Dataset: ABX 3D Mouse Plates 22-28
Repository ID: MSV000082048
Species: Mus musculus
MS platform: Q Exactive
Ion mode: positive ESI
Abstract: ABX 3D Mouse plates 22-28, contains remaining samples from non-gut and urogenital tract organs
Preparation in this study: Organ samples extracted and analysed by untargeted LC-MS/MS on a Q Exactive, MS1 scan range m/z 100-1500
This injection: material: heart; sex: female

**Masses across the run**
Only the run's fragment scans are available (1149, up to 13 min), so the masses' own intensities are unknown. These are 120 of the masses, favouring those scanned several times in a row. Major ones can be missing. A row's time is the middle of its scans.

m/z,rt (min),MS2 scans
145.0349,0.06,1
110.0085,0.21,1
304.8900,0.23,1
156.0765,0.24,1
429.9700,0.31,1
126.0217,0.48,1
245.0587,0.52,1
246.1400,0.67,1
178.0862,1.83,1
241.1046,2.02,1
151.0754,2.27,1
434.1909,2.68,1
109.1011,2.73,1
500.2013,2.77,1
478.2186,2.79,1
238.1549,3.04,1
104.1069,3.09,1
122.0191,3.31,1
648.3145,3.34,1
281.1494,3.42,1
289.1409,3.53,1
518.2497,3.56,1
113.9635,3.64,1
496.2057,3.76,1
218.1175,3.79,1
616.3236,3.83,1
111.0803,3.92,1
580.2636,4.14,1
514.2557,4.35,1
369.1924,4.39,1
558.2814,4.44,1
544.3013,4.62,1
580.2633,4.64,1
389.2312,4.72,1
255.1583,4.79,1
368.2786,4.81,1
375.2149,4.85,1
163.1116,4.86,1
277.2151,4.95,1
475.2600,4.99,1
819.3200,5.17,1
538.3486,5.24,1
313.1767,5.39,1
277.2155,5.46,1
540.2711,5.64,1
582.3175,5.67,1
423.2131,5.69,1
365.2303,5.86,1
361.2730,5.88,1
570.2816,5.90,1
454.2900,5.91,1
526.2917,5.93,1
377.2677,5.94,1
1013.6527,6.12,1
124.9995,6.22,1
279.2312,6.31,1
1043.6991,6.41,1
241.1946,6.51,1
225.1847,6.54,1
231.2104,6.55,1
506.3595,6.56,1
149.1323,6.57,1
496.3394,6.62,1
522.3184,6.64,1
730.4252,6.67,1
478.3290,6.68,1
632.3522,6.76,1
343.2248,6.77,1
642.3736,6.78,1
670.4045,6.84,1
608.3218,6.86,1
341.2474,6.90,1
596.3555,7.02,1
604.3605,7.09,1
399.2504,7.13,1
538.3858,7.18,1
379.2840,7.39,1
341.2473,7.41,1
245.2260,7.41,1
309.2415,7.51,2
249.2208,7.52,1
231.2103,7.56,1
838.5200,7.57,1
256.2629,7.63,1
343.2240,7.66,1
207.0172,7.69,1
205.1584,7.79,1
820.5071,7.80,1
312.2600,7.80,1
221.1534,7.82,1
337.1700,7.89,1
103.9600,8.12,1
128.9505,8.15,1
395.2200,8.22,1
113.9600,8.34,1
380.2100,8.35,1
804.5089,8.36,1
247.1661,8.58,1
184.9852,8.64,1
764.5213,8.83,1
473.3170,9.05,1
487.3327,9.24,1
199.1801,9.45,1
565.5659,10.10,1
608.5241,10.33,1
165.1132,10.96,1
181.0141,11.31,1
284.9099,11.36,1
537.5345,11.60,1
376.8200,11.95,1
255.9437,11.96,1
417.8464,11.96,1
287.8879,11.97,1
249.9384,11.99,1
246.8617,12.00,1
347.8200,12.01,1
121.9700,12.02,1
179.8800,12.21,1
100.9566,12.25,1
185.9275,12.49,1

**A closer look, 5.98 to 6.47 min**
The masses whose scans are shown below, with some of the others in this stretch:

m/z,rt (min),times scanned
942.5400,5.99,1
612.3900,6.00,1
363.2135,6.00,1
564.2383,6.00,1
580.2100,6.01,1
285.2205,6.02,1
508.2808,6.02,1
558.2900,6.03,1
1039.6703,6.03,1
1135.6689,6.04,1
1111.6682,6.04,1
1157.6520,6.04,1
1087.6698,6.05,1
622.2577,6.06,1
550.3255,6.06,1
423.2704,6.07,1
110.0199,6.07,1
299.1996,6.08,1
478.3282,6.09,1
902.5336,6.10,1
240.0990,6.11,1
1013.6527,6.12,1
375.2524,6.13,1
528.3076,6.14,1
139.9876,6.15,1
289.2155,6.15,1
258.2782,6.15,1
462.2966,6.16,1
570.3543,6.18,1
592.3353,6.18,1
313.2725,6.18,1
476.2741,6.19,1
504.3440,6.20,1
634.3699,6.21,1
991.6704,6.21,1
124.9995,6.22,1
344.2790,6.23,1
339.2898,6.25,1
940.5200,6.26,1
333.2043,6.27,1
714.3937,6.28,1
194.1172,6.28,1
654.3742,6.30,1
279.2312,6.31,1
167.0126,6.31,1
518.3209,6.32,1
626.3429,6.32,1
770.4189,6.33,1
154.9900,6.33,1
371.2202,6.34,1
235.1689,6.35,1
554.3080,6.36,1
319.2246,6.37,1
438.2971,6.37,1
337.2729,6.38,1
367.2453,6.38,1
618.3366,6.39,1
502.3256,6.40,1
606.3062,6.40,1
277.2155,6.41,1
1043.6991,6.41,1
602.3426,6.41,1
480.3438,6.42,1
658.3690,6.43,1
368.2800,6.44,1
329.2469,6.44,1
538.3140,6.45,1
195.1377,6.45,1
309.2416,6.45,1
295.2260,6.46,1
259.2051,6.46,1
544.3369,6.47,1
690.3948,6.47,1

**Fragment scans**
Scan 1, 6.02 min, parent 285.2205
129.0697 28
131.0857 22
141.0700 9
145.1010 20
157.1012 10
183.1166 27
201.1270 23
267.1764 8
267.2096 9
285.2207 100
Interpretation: Fragment formulas: 183.1166 C14H15+, 129.0697 C10H9+. The ion is C20H29O+. Estimated probability 0.99.

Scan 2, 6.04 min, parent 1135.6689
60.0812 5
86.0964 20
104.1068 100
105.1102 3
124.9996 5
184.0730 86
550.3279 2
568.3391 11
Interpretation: Tentative composition C60H101N2O14P2+. This scan alone may not settle the call. Estimated probability 0.80.

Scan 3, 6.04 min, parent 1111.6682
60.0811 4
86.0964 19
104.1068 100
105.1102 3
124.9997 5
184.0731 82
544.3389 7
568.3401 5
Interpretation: By mass alone: 104.1068 C5H14NO+, 86.0964 C5H12N+.

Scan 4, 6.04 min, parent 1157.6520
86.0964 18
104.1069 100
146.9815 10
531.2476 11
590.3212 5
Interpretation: Assigned product ions: 146.9815 C2H5NaO4P+, 104.1069 C5H14NO+, 86.0964 C5H12N+. Tentative composition C60H100N2NaO14P2+. Estimated probability 0.82.

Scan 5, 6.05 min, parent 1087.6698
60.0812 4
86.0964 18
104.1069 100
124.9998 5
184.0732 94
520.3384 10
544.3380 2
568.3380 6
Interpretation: Tentative composition C56H101N2O14P2+. Estimated probability 0.59.

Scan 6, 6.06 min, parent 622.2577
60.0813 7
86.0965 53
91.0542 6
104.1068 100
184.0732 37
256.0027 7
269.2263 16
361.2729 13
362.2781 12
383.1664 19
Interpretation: By mass alone: 104.1068 C5H14NO+, 91.0542 C7H7+, 86.0965 C5H12N+, 60.0813 C3H10N+.

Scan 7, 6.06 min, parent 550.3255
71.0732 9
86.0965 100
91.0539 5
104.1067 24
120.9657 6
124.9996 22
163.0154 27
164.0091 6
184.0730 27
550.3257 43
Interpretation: Tentative composition C30H49NO6P+. Estimated probability 0.64.
Chance of each structure for C30H49NO6P [M]+:
  CCC=CCC=CCC=CCC=CCC=CCC=CCCC(=O)OCC1COP(=O)(OCC[N+](C)(C)C)O1 (in silico) 0.09
  none of these 0.91

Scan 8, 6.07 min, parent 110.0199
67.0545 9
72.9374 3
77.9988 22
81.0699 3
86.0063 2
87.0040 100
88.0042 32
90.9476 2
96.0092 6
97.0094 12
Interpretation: Likely inorganic or metal-containing ion. Estimated probability 0.91.

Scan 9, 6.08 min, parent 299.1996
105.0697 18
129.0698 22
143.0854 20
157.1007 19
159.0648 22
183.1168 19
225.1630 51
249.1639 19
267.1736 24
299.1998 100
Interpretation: The ion is C20H27O2+. Estimated probability 0.99.

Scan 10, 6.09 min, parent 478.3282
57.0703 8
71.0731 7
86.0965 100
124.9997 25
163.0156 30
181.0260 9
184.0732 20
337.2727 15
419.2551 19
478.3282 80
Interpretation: Losses from the precursor: C3H9N to 419.2551. Probably LPC 16:0, C24H50NO7P, as [M+H-H2O]+. Estimated probability 0.80.

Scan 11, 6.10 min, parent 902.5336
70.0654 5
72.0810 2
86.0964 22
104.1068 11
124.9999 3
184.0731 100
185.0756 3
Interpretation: By mass alone: 104.1068 C5H14NO+, 86.0964 C5H12N+, 70.0654 C4H8N+.

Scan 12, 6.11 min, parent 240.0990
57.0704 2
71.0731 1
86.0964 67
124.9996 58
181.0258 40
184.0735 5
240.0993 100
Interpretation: Losses from the precursor: C3H9N to 181.0258. Assigned product ions: 124.9996 C2H6O4P+, 86.0964 C5H12N+. [M]+ of C8H19NO5P; a weak lead is C[N+](C)(C)CCOP(=O)(O)OCCC=O or something close to it. Estimated probability 0.50. Class: Organic phosphoric acids and derivatives.

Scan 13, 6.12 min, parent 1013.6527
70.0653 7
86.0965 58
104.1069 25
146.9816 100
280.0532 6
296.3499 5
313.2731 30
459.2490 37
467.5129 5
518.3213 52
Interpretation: Appears at about the same time as scan 10, and together they fit one molecule, C24H50NO7P, as [M+H-H2O]+ there and [2M+Na]+ here. The ion is then C48H100N2NaO14P2+.

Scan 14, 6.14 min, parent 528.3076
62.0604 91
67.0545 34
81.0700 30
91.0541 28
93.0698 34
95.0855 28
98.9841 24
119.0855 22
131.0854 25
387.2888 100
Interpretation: Fragment formulas: 387.2888 C25H39O3+, 93.0698 C7H9+, 91.0541 C7H7+, 81.0700 C6H9+, 67.0545 C5H7+, 62.0604 C2H8NO+. Level 3: LPE 22:5 | C27H46NO7P | [M+H]+.

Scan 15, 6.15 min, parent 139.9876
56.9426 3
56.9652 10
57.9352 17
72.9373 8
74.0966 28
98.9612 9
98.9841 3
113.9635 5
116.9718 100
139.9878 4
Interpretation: Likely inorganic or metal-containing ion. Estimated probability 0.80.

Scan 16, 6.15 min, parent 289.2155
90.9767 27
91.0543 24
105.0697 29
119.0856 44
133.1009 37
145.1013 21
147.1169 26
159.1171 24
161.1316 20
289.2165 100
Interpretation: The ion is C19H29O2+. Estimated probability 1.00.

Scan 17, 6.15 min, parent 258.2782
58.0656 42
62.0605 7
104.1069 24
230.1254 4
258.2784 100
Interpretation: The ion is C16H36NO+. Estimated probability 0.98.

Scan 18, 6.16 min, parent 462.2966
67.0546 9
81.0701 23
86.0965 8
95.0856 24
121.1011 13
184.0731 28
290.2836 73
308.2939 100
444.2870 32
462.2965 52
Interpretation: Losses from the precursor: H2O to 444.2870. Fragments: 444.2870 C23H43NO5P+, 308.2939 C20H38NO+, 290.2836 C20H36N+, 184.0731 C5H15NO4P+, 95.0856 C7H11+, 81.0701 C6H9+. Probably LPE O-18:3, C23H44NO6P, as [M+H]+. Estimated probability 0.81.

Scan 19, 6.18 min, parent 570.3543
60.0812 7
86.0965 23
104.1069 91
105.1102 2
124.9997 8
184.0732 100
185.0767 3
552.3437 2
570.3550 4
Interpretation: Lipid: LPC 22:5 (C30H52NO7P, [M+H]+).

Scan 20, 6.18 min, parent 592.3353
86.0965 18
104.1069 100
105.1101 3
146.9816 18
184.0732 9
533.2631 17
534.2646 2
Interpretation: Comes out with scan 19, and together they fit one molecule, C30H52NO7P, as [M+H]+ there and [M+Na]+ here. Losses from the precursor: C3H9N to 533.2631. Probably LPC 22:5, C30H52NO7P, as [M+Na]+. Estimated probability 0.90.

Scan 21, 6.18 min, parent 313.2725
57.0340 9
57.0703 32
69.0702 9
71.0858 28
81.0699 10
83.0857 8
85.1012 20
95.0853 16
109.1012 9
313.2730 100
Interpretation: Fragments: 85.1012 C6H13+, 71.0858 C5H11+, 57.0703 C4H9+. The ion is C19H37O3+. Estimated probability 1.00. Class: Glycerolipids.

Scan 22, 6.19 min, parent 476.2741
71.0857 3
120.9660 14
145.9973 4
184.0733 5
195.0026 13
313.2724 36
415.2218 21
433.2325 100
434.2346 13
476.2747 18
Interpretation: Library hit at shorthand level: LPE 16:0 | C21H44NO7P | [M+Na]+. The spectrum gives chain length, not branching or attachment site.

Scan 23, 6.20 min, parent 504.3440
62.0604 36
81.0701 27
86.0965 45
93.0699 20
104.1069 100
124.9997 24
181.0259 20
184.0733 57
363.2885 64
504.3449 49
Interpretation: C26H51NO6P+; most likely C26H50NO6P as [M+H]+. No structure assigned. Estimated probability 0.90. Class: Glycerophospholipids.

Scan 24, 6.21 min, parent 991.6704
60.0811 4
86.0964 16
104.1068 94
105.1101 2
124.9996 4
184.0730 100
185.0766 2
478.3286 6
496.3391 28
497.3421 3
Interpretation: Fragment formulas: 496.3391 C24H51NO7P+, 184.0730 C5H15NO4P+, 104.1068 C5H14NO+. The ion is C48H101N2O14P2+. Estimated probability 0.98. Class: Glycerophospholipids.

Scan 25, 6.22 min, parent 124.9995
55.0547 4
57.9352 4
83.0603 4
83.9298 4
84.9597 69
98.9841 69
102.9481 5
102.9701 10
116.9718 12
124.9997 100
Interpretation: Likely inorganic or metal-containing ion. Estimated probability 0.80.

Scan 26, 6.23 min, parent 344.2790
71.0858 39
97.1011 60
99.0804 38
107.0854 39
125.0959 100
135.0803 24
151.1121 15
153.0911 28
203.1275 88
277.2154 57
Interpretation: The ion is C19H38NO4+. Estimated probability 0.97.

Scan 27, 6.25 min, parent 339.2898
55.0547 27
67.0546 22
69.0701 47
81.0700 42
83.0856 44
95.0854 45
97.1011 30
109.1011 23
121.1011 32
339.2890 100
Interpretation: Fragment formulas: 95.0854 C7H11+, 69.0701 C5H9+. C21H39O3+; most likely C21H40O4 as [M+H-H2O]+. No structure assigned. Estimated probability 0.98. Class: Glycerolipids.

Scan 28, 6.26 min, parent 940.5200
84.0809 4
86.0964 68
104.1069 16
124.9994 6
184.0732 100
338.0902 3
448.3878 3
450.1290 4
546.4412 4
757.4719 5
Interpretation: By mass alone: 104.1069 C5H14NO+, 86.0964 C5H12N+.

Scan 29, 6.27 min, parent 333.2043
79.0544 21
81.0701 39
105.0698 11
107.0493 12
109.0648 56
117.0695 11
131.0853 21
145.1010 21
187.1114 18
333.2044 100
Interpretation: The ion is C20H29O4+. This scan alone may not settle the call. Estimated probability 0.93.

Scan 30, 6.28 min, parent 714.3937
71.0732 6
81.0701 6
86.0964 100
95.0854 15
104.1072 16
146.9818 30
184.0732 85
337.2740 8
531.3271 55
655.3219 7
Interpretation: Fragment formulas: 146.9818 C2H5NaO4P+, 104.1072 C5H14NO+, 86.0964 C5H12N+. C34H62NNaO11P+; most likely C34H62NO11P as [M+Na]+. No structure assigned. Estimated probability 0.93.

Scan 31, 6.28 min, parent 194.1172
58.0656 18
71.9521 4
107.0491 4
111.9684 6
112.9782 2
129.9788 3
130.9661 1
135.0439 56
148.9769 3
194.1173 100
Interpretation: Losses from the precursor: C3H9N to 135.0439. Fragments: 135.0439 C8H7O2+, 107.0491 C7H7O+, 58.0656 C3H8N+. [M]+ of C11H16NO2; best candidate, uncertain: (4-carboxyphenyl)methyl-trimethylazanium, C[N+](C)(C)Cc1ccc(C(=O)O)cc1. Estimated probability 0.56.
Chance of each structure for C11H16NO2 [M]+:
  (4-carboxyphenyl)methyl-trimethylazanium, C[N+](C)(C)Cc1ccc(C(=O)O)cc1 0.56
  (3-carboxyphenyl)methyl-trimethylazanium, C[N+](C)(C)Cc1cccc(C(=O)O)c1 0.06
  none of these 0.38

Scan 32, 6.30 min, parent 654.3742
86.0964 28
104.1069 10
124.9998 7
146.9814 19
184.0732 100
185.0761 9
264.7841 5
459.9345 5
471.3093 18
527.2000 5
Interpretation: Tentative composition C32H58NNaO9P+. Estimated probability 0.77. Class: Glycerophospholipids. Another ion of the same compound would help confirm this.

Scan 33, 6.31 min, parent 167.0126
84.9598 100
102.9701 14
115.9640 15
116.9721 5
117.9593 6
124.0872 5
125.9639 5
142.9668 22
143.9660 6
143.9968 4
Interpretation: Likely inorganic or metal-containing ion. Estimated probability 0.80.

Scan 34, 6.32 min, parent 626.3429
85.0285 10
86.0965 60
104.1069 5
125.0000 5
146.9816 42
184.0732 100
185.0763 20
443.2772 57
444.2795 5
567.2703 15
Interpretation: Losses from the precursor: C3H9N to 567.2703. Assigned ions: 567.2703 C27H45NaO9P+, 146.9816 C2H5NaO4P+, 104.1069 C5H14NO+, 86.0965 C5H12N+, 85.0285 C4H5O2+. Tentative composition C30H54NNaO9P+. Estimated probability 0.83. Class: Glycerophospholipids.

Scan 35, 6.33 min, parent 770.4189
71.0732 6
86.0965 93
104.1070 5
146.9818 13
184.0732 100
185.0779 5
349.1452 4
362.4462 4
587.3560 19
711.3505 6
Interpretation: By mass alone: 104.1070 C5H14NO+, 86.0965 C5H12N+.

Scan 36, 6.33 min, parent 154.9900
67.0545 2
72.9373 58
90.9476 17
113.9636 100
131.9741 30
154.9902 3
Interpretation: Likely inorganic or metal-containing ion. Estimated probability 0.80.

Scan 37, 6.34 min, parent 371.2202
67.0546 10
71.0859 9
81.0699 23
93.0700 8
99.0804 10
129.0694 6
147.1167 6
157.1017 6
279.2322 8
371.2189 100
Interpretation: By mass alone: 99.0804 C6H11O+, 93.0700 C7H9+, 81.0699 C6H9+, 71.0859 C5H11+, 67.0546 C5H7+.

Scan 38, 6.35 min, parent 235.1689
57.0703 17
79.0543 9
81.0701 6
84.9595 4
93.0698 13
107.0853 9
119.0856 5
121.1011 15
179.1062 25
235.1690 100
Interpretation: Losses from the precursor: C4H8 to 179.1062. C15H23O2+; most likely C15H22O2 as [M+H]+. No structure assigned. Estimated probability 0.70.
Chance of each structure for C15H22O2 [M+H]+:
  3,5-Ditert-butyl-4-hydroxybenzaldehyde, CC(C)(C)c1cc(C=O)cc(C(C)(C)C)c1O 0.12
  3,5-Di-tert-butylsalicylaldehyde, CC(C)(C)c1cc(C=O)c(O)c(C(C)(C)C)c1 0.04
  none of these 0.84

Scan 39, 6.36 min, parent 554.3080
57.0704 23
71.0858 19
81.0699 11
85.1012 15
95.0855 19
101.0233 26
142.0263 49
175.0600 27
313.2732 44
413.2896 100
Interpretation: Losses from the precursor: C2H8NO4P to 413.2896. Peaks explained: 413.2896 C23H41O6+, 313.2732 C19H37O3+, 175.0600 C7H11O5+, 142.0263 C2H9NO4P+, 101.0233 C4H5O3+, 57.0704 C4H9+. Probably PE 20:1;O2, C25H48NO10P, as [M+H]+. Estimated probability 0.83.

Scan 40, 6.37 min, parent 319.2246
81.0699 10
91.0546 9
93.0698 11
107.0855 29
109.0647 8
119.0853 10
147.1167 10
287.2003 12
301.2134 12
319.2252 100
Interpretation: Losses from the precursor: H2O to 301.2134. C18H32NaO3+; most likely C18H32O3 as [M+Na]+. No structure assigned. This scan alone may not settle the call. Estimated probability 0.74.

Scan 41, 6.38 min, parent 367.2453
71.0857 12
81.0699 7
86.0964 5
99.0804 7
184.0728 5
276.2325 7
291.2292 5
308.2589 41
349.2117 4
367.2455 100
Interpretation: By mass alone: 99.0804 C6H11O+, 86.0964 C5H12N+, 81.0699 C6H9+, 71.0857 C5H11+.

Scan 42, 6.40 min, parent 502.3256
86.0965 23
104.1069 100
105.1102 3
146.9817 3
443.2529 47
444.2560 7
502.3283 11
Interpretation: Losses from the precursor: C3H9N to 443.2529. Fragment formulas: 443.2529 C21H41NaO6P+, 104.1069 C5H14NO+, 86.0965 C5H12N+. C24H50NNaO6P+; most likely C24H50NO6P as [M+Na]+. No structure assigned. Estimated probability 1.00.

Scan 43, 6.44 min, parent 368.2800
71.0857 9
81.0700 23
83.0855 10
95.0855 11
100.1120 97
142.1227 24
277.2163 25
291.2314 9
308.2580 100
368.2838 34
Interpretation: Losses from the precursor: C3H9NO2 to 277.2163. Tentative composition C21H38NO4+. This scan alone may not settle the call. Estimated probability 0.83.

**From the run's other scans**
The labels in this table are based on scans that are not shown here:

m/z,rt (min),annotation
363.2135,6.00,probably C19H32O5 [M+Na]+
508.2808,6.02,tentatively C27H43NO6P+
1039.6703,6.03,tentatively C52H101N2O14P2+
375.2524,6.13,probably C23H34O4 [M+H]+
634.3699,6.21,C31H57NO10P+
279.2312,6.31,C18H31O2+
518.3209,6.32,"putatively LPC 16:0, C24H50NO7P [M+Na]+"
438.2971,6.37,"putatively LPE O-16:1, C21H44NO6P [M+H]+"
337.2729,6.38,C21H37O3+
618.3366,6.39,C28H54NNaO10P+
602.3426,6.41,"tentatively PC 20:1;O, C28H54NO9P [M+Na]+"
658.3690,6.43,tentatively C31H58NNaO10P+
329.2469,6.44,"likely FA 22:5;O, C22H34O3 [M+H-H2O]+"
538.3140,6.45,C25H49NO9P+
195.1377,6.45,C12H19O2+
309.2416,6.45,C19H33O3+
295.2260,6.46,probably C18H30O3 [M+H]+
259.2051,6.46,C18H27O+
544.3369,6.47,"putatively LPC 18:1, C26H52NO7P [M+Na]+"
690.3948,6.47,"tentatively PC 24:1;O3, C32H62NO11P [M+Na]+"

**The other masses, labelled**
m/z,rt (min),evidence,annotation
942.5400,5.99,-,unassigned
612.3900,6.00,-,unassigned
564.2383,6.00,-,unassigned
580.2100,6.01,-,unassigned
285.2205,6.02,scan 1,C20H29O+
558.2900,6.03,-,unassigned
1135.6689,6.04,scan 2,tentatively C60H101N2O14P2+
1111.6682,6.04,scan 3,unassigned
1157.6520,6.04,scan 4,tentatively C60H100N2NaO14P2+
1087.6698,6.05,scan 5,tentatively C56H101N2O14P2+
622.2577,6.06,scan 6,unassigned
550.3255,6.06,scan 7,tentatively C30H49NO6P+
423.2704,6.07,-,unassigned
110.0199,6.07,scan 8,probably an inorganic or metal-containing ion
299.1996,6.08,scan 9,C20H27O2+
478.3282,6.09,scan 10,"likely LPC 16:0, C24H50NO7P [M+H-H2O]+"
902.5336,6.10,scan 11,unassigned
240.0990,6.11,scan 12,"tentatively C[N+](C)(C)CCOP(=O)(O)OCCC=O or an isomer, C8H19NO5P [M]+"
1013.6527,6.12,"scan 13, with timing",probably [2M+Na]+ of the molecule that gives 478.3282 (likely LPC 16:0)
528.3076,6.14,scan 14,"LPE 22:5, C27H46NO7P [M+H]+"
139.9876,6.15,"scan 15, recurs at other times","probably an inorganic or metal-containing ion (perhaps background, or a peak's tail)"
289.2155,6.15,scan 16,C19H29O2+
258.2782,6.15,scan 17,C16H36NO+
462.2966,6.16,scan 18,"likely LPE O-18:3, C23H44NO6P [M+H]+"
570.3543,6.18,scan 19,"LPC 22:5, C30H52NO7P [M+H]+"
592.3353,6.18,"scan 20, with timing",probably [M+Na]+ of the molecule that gives 570.3543 (LPC 22:5)
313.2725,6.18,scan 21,C19H37O3+
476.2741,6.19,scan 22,"putatively LPE 16:0, C21H44NO7P [M+Na]+"
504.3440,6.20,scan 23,probably C26H50NO6P [M+H]+
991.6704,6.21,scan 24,C48H101N2O14P2+
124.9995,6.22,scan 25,probably an inorganic or metal-containing ion
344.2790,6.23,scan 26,C19H38NO4+
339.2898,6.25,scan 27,probably C21H40O4 [M+H-H2O]+
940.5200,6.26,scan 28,unassigned
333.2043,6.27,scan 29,probably C20H29O4+
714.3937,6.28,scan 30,probably C34H62NO11P [M+Na]+
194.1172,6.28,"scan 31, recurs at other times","tentatively (4-carboxyphenyl)methyl-trimethylazanium, C11H16NO2 [M]+, usually a lab contaminant (perhaps background, or a peak's tail)"
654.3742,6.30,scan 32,tentatively C32H58NNaO9P+
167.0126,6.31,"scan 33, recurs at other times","probably an inorganic or metal-containing ion (perhaps background, or a peak's tail)"
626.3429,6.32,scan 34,tentatively C30H54NNaO9P+
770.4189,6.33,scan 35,unassigned
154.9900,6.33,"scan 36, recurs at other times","probably an inorganic or metal-containing ion (perhaps background, or a peak's tail)"
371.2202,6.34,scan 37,unassigned
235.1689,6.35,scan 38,probably C15H22O2 [M+H]+
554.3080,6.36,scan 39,"likely PE 20:1;O2, C25H48NO10P [M+H]+"
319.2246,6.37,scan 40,probably C18H32O3 [M+Na]+
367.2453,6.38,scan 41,unassigned
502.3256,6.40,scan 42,probably C24H50NO6P [M+Na]+
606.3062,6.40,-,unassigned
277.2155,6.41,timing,probably [M+H-H2O]+ of the molecule that gives 295.2260 (C18H30O3)
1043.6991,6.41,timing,probably [2M+H]+ of the molecule that gives 544.3369 (putatively LPC 18:1)
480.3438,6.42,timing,probably [M+H]+ of the molecule that gives 502.3256 (C24H50NO6P)
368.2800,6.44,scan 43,tentatively C21H38NO4+

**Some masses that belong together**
- At 6.09 min, 2 masses probably come from one molecule, likely LPC 16:0 (C24H50NO7P): 478.3282 [M+H-H2O]+ and 1013.6527 [2M+Na]+.
- At 6.18 min, 2 masses probably come from one molecule, LPC 22:5 (C30H52NO7P): 570.3543 [M+H]+ and 592.3353 [M+Na]+.
- At 6.40 min, 2 masses probably come from one molecule, C24H50NO6P: 502.3256 [M+Na]+ and 480.3438 [M+H]+.
- At 6.46 min, 2 masses probably come from one molecule, C18H30O3: 295.2260 [M+H]+ and 277.2155 [M+H-H2O]+.
- At 6.47 min, 2 masses probably come from one molecule, putatively LPC 18:1 (C26H52NO7P): 544.3369 [M+Na]+ and 1043.6991 [2M+H]+.